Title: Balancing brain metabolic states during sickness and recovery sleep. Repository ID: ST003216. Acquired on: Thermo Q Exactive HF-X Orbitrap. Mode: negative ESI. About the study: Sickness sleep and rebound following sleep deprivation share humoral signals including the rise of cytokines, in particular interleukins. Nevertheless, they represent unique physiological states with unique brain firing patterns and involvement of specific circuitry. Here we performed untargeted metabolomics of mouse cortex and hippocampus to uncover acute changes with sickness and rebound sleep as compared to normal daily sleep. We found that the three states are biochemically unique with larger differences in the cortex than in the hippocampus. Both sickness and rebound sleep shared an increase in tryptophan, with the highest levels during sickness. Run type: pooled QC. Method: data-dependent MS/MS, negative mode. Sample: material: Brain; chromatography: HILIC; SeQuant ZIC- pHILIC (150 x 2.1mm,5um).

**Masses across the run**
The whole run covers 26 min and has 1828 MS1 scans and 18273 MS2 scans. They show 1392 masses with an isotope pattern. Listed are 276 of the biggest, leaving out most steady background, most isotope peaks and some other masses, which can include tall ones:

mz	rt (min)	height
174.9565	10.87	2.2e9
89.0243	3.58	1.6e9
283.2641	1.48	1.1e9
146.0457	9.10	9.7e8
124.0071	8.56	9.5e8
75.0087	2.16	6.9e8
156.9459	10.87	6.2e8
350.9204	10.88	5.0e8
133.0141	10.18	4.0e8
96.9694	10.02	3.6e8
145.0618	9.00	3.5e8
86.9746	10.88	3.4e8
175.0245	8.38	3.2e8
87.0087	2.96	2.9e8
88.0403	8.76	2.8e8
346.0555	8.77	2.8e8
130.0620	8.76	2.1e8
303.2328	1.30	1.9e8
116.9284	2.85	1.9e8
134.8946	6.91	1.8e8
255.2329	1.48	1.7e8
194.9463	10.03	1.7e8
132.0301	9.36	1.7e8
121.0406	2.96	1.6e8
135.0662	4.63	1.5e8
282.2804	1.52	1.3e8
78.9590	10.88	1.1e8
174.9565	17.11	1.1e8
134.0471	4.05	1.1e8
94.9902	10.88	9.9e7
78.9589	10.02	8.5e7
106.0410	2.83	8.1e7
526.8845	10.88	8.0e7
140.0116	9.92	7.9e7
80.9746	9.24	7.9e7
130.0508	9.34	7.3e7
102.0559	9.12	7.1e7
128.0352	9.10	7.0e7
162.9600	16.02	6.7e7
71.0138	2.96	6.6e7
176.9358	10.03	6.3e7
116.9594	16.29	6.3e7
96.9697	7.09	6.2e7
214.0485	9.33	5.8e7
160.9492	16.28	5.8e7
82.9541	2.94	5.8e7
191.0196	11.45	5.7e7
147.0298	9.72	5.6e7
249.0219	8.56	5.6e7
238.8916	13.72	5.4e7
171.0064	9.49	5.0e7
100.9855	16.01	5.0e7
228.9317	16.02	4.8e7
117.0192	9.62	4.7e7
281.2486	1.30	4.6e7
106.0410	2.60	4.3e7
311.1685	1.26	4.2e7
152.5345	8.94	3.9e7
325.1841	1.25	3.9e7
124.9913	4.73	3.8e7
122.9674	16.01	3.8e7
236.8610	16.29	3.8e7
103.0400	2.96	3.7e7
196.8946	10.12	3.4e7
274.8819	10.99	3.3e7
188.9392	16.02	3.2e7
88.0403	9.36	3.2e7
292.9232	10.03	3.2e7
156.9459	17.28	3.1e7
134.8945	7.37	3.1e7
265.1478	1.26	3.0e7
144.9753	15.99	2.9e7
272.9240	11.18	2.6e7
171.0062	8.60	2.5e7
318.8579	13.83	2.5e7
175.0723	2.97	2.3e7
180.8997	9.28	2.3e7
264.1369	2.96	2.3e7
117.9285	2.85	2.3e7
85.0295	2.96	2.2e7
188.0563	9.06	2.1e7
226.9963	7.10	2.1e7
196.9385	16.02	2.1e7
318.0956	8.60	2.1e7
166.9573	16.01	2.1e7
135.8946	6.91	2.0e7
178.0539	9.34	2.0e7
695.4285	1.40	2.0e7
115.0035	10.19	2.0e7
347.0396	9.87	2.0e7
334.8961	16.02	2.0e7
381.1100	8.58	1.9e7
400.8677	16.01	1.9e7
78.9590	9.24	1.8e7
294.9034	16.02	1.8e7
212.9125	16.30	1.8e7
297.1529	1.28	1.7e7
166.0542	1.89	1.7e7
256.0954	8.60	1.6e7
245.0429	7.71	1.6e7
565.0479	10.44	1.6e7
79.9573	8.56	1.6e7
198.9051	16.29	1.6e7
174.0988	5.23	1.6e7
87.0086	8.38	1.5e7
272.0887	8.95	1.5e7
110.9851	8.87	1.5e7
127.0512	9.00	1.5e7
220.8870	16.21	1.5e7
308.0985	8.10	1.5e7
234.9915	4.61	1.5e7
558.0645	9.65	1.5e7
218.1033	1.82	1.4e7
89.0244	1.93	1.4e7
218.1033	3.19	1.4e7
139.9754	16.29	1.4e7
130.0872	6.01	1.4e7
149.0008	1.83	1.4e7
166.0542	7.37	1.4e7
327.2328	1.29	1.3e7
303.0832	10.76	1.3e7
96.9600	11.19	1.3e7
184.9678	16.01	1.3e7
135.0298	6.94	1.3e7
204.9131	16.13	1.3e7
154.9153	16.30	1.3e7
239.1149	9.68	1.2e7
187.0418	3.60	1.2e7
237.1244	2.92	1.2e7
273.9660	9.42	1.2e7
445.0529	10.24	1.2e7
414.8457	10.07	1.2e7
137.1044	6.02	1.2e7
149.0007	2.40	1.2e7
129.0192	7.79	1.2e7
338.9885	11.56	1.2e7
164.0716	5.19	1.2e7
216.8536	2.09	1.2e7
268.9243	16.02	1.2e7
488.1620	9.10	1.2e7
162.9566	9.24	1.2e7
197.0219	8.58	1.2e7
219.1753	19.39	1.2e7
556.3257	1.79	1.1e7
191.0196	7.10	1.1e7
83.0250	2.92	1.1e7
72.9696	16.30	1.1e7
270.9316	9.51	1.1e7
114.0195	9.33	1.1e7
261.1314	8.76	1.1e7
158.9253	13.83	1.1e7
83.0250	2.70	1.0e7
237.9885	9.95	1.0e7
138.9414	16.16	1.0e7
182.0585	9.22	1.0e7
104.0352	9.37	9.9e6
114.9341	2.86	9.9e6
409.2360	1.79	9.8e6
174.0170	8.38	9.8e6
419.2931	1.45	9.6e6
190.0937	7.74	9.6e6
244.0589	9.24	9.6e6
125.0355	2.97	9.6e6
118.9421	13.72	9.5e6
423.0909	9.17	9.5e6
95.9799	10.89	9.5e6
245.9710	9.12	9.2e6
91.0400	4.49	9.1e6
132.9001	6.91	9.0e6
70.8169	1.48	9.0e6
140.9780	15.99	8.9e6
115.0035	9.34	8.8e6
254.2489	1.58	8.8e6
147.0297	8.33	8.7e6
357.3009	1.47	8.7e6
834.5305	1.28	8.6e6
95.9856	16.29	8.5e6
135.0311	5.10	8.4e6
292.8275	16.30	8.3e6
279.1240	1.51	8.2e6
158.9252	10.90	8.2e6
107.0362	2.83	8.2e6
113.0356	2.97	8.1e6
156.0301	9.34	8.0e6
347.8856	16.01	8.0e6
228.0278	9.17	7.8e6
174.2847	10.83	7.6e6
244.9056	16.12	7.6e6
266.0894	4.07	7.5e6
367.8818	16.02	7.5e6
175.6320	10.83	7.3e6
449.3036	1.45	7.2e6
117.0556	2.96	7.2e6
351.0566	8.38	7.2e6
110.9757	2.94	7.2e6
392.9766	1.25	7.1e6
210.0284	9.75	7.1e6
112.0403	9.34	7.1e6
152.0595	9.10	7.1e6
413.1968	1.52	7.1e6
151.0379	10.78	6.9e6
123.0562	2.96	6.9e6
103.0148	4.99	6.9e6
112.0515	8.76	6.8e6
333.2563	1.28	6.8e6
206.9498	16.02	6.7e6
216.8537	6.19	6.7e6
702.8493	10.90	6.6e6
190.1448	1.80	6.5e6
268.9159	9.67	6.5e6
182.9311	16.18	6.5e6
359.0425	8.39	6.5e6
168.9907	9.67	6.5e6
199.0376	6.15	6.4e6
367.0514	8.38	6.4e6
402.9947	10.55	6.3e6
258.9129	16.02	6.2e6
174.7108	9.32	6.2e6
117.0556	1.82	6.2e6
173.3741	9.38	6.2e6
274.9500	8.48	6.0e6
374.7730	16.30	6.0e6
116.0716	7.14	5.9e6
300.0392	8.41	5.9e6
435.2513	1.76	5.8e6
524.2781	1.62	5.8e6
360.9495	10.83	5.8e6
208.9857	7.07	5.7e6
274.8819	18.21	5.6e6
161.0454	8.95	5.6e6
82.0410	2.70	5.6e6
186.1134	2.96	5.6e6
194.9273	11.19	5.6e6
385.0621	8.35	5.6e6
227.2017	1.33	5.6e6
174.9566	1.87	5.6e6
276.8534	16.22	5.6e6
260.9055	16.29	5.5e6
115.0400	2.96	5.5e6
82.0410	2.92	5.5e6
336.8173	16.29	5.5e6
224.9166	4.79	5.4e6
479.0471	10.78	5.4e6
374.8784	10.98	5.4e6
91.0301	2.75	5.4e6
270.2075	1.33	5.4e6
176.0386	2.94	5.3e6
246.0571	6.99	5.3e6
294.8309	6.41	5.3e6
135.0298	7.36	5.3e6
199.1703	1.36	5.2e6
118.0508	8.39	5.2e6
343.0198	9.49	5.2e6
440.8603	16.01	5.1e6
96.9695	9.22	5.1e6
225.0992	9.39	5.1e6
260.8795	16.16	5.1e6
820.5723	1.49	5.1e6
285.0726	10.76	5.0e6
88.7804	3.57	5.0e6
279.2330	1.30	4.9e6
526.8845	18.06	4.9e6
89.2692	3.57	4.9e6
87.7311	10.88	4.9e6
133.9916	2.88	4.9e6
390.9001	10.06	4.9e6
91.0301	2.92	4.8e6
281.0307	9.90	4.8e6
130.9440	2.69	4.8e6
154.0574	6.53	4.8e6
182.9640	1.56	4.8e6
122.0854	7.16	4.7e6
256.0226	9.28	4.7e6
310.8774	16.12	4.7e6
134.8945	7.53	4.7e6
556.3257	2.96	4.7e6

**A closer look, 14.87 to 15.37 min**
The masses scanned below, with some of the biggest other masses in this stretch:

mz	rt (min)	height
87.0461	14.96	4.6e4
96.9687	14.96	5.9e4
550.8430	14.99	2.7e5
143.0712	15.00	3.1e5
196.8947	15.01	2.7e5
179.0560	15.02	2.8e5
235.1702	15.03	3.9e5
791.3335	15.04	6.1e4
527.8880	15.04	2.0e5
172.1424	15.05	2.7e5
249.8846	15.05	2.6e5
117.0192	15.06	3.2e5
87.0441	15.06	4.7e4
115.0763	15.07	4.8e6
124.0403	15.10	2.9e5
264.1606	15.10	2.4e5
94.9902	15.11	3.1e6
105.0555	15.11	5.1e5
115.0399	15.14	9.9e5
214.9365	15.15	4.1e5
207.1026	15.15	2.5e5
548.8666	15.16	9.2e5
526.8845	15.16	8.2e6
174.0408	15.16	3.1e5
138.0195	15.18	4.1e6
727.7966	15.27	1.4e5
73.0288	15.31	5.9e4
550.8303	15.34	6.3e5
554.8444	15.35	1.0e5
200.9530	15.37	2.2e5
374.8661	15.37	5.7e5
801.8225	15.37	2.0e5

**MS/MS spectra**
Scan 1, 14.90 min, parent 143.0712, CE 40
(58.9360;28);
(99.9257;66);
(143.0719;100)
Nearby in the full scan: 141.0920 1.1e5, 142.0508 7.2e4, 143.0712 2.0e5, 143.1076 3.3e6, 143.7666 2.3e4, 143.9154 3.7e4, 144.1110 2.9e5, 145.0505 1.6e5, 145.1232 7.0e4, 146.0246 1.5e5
Composition C7H11O3-; not identified further. This scan alone may not settle the call. The spectrum may be mixed.

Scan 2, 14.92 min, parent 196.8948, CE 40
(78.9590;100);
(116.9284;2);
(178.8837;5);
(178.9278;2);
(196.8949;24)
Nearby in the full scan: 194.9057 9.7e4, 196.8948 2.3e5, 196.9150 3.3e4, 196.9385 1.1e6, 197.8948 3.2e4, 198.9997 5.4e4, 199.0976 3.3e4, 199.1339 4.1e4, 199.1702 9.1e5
Reads as inorganic or metal-containing ion. (p = 0.80) The spectrum may be mixed.

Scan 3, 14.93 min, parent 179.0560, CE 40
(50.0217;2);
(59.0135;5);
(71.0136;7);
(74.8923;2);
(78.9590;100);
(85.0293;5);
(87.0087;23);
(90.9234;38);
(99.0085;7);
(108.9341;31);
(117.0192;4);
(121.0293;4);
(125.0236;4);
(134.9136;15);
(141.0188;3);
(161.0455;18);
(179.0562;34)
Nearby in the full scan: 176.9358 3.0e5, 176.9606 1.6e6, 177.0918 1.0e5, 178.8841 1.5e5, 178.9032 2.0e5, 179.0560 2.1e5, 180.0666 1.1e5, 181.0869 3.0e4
Composition C6H11O6-; not identified further. Some main peaks are unassigned, so the spectrum may be mixed. The spectrum may be mixed.

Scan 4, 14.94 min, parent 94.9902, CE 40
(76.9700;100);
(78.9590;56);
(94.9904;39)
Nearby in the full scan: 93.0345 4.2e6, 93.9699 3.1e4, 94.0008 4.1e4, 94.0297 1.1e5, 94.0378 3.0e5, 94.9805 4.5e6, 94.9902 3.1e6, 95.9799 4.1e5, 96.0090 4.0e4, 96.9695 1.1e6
Best ion formula, uncertain: CH4O3P-. The spectrum may be mixed.

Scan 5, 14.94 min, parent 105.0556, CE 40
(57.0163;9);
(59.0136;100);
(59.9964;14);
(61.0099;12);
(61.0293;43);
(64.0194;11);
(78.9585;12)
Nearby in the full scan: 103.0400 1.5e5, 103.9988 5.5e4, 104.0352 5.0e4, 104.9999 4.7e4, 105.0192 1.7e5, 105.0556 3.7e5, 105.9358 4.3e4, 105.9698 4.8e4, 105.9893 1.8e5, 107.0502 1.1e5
[M-H]- of C4H10O3; a weak lead is Diethylene glycol, OCCOCCO or something close to it. (p = 0.51).
Candidates for C4H10O3 [M-H]-, with the chance of each:
- Diethylene glycol, OCCOCCO 0.49
- none of these 0.51
Assigned peaks:
- 61.0293 C2H5O2-
- 59.0136 C2H3O2-

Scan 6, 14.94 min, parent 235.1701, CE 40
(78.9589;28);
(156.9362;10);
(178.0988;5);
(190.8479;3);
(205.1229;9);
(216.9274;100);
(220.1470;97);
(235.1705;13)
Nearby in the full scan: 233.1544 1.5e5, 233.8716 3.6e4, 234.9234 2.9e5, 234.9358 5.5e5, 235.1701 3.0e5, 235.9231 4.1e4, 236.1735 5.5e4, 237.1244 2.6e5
Ion C15H23O2-, likely [M-H]- of C15H24O2; structure open. The spectrum may be mixed.

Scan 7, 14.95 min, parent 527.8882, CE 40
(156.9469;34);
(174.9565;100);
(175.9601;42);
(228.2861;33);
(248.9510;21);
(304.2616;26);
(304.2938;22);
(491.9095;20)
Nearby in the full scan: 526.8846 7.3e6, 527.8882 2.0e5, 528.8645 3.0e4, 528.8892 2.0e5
Reads as inorganic or metal-containing ion. (p = 0.80)

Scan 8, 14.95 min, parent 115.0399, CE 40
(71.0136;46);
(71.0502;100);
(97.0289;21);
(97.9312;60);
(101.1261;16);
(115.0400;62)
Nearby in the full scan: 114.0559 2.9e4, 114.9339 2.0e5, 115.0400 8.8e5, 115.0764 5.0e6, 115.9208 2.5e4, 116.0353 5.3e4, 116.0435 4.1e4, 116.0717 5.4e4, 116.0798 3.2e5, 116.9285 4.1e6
Ion C5H7O3-, likely [M-H]- of C5H8O3; structure open. (p = 0.97).
Candidates for C5H8O3 [M-H]-, with the chance of each:
- Levulinic acid, CC(=O)CCC(=O)O 0.37
- 5-oxopentanoate, O=CCCCC(=O)O 0.07
- 2-Oxopentanoic acid, CCCC(=O)C(=O)O 0.05
- 4-hydroxypent-3-enoic acid, CC(O)=CCC(=O)O 0.04
- none of these 0.47
Assigned peaks:
- 115.0400 precursor
- 97.0289 C5H5O2-
- 71.0502 C4H7O-
- 71.0136 C3H3O2-

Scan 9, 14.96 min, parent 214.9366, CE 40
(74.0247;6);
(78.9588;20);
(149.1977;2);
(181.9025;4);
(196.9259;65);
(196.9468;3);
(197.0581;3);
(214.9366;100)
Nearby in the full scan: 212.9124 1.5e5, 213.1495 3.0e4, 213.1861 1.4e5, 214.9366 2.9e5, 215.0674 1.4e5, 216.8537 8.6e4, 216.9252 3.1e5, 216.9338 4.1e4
Reads as inorganic or metal-containing ion. (p = 0.80)

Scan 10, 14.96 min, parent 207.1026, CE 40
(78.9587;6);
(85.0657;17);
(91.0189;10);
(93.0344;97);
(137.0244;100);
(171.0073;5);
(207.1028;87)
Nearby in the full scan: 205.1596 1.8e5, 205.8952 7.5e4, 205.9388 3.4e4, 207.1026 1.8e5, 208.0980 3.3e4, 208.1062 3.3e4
Ion C12H15O3-, likely [M-H]- of C12H16O3; structure open. (p = 1.00).
Candidates for C12H16O3 [M-H]-, with the chance of each:
- Isoamyl salicylate, CC(C)CCOC(=O)c1ccccc1O 0.32
- Amyl salicylate, CCCCCOC(=O)c1ccccc1O 0.21
- 2-methylbutyl 2-hydroxybenzoate, CCC(C)COC(=O)c1ccccc1O 0.04
- none of these 0.43
Assigned peaks:
- 207.1028 precursor
- 137.0244 C7H5O3-
- 93.0344 C6H5O-
- 85.0657 C5H9O-

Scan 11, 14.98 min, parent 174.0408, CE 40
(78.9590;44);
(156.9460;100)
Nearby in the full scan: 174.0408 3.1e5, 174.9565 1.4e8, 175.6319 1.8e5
Best ion formula, uncertain: C6H8NO5-. Some main peaks are unassigned, so the spectrum may be mixed. The spectrum may be mixed.

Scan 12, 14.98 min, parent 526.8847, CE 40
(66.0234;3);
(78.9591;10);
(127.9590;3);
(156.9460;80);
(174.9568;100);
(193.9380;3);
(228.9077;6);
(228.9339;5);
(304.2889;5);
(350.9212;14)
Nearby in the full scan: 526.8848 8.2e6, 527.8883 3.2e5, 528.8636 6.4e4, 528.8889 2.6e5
Reads as inorganic or metal-containing ion. (p = 0.80)

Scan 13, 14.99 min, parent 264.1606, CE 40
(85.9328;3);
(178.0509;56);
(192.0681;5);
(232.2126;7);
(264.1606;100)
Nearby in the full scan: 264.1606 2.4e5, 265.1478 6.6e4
Ion C15H22NO3-, likely [M-H]- of C15H23NO3; structure open. (p = 0.73).
Assigned peaks:
- 264.1606 precursor
- 178.0509 C9H8NO3-

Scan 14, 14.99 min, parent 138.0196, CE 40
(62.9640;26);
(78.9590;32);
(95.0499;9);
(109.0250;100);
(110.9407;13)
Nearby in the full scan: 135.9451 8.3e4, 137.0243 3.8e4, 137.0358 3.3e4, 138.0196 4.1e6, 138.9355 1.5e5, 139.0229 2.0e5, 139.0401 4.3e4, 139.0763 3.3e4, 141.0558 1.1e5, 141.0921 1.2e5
Ion C6H4NO3-, likely [M-H]- of C6H5NO3; structure open. Some main peaks are unassigned, so the spectrum may be mixed.

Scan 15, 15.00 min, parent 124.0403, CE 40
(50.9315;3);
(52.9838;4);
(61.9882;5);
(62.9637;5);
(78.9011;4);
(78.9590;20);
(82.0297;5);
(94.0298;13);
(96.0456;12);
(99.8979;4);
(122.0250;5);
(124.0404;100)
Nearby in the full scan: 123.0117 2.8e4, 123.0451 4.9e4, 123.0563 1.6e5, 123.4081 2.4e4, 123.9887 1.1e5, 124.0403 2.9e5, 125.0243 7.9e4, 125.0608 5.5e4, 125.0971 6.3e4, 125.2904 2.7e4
Composition C6H6NO2-; not identified further.

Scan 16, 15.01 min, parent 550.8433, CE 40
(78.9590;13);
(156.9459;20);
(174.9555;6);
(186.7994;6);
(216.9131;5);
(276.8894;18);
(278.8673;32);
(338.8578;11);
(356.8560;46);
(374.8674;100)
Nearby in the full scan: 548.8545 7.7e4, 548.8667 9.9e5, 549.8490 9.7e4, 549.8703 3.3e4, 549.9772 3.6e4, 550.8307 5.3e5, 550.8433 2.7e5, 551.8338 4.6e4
Reads as inorganic or metal-containing ion. (p = 0.80) The spectrum may be mixed.

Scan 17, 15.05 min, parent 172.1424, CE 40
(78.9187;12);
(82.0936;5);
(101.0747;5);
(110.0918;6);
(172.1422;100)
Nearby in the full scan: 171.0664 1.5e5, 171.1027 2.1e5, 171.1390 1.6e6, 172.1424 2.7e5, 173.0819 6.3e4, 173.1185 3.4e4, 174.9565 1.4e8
Composition C10H19O2-; not identified further. The selected precursor is its M+1 isotope peak.

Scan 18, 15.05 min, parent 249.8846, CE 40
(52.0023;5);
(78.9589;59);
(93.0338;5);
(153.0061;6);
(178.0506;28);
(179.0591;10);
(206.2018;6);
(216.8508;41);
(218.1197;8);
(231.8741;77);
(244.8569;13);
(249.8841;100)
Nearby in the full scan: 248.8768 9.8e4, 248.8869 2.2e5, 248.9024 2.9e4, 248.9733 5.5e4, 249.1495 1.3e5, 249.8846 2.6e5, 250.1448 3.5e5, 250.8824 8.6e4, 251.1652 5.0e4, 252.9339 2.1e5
Reads as inorganic or metal-containing ion. (p = 0.80) The spectrum may be mixed.

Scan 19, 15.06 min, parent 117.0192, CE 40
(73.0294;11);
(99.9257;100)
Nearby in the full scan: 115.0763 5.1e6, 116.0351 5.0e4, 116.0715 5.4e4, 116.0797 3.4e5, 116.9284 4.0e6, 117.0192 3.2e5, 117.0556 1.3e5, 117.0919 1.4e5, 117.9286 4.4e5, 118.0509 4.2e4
Composition C4H5O4-; not identified further. The spectrum may be mixed.

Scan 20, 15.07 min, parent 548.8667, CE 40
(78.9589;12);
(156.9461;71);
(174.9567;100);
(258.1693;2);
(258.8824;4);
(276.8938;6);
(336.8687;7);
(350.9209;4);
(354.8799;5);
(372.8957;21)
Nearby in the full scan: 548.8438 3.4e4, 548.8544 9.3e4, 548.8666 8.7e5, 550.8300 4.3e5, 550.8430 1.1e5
Reads as inorganic or metal-containing ion. (p = 0.80)

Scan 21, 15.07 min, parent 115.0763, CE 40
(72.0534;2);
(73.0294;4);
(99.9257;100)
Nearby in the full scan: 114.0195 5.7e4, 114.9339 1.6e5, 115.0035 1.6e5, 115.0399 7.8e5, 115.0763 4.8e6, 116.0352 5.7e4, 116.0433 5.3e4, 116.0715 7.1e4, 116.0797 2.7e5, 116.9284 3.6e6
Ion C6H11O2-, likely [M-H]- of C6H12O2; structure open. Some main peaks are unassigned, so the spectrum may be mixed.

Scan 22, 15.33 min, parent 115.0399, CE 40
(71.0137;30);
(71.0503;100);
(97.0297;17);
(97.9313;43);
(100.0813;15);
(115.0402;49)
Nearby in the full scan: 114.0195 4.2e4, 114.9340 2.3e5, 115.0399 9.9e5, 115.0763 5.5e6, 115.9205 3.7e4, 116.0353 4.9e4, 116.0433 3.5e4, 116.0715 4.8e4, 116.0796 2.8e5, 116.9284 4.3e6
Ion C5H7O3-, likely [M-H]- of C5H8O3; structure open. (p = 0.96).
Candidates for C5H8O3 [M-H]-, with the chance of each:
- Levulinic acid, CC(=O)CCC(=O)O 0.37
- 5-oxopentanoate, O=CCCCC(=O)O 0.10
- 2-Methylacetoacetic acid, CC(=O)C(C)C(=O)O 0.04
- none of these 0.49
Assigned peaks:
- 115.0402 precursor
- 97.0297 C5H5O2-
- 71.0503 C4H7O-
- 71.0137 C3H3O2-

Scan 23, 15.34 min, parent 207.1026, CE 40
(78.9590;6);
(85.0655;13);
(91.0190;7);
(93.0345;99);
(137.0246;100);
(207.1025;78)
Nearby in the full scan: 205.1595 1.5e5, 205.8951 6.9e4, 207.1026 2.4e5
Ion C12H15O3-, likely [M-H]- of C12H16O3; structure open. (p = 1.00). Likely class: Benzene and substituted derivatives.
Candidates for C12H16O3 [M-H]-, with the chance of each:
- Isoamyl salicylate, CC(C)CCOC(=O)c1ccccc1O 0.32
- Amyl salicylate, CCCCCOC(=O)c1ccccc1O 0.21
- 2-methylbutyl 2-hydroxybenzoate, CCC(C)COC(=O)c1ccccc1O 0.04
- none of these 0.43
Assigned peaks:
- 207.1025 precursor
- 137.0246 C7H5O3-
- 93.0345 C6H5O-
- 85.0655 C5H9O-

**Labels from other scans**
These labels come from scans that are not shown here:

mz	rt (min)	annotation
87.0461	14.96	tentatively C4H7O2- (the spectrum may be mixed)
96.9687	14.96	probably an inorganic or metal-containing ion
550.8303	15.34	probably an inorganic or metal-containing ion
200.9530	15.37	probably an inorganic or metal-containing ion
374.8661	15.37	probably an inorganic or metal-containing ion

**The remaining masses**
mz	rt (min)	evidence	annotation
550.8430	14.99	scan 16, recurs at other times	probably an inorganic or metal-containing ion (perhaps background, or a peak's tail)
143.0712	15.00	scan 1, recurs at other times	probably C7H11O3- (the spectrum may be mixed) (perhaps background, or a peak's tail)
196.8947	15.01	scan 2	probably an inorganic or metal-containing ion
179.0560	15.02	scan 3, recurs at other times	probably C6H11O6- (the spectrum may be mixed) (perhaps background, or a peak's tail)
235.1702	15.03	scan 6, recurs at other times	probably C15H24O2 [M-H]- (the spectrum may be mixed) (perhaps background, or a peak's tail)
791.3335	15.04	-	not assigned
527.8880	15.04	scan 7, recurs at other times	probably an inorganic or metal-containing ion (perhaps background, or a peak's tail)
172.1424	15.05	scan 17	perhaps an isotope peak of C10H19O2-
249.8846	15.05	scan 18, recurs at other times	probably an inorganic or metal-containing ion (perhaps background, or a peak's tail)
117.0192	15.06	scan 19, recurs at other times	probably C4H5O4- (the spectrum may be mixed) (perhaps background, or a peak's tail)
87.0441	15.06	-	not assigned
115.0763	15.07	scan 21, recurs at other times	probably C6H12O2 [M-H]- (the spectrum may be mixed) (perhaps background, or a peak's tail)
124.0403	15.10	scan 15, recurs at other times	probably C6H6NO2- (perhaps background, or a peak's tail)
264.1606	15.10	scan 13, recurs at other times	probably C15H23NO3 [M-H]- (perhaps background, or a peak's tail)
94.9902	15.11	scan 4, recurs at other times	tentatively CH4O3P- (the spectrum may be mixed) (perhaps background, or a peak's tail)
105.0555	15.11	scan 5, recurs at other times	tentatively Diethylene glycol or an isomer, C4H10O3 [M-H]-, usually a lab contaminant (perhaps background, or a peak's tail)
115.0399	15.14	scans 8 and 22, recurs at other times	probably C5H8O3 [M-H]- (perhaps background, or a peak's tail)
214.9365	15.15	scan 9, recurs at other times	probably an inorganic or metal-containing ion (perhaps background, or a peak's tail)
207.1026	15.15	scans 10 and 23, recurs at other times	probably C12H16O3 [M-H]- (perhaps background, or a peak's tail)
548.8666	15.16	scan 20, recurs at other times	probably an inorganic or metal-containing ion (perhaps background, or a peak's tail)
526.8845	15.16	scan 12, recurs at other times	probably an inorganic or metal-containing ion (perhaps background, or a peak's tail)
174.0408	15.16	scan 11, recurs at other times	tentatively C6H8NO5- (the spectrum may be mixed) (perhaps background, or a peak's tail)
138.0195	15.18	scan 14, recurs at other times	probably C6H5NO3 [M-H]- (the spectrum may be mixed) (perhaps background, or a peak's tail)
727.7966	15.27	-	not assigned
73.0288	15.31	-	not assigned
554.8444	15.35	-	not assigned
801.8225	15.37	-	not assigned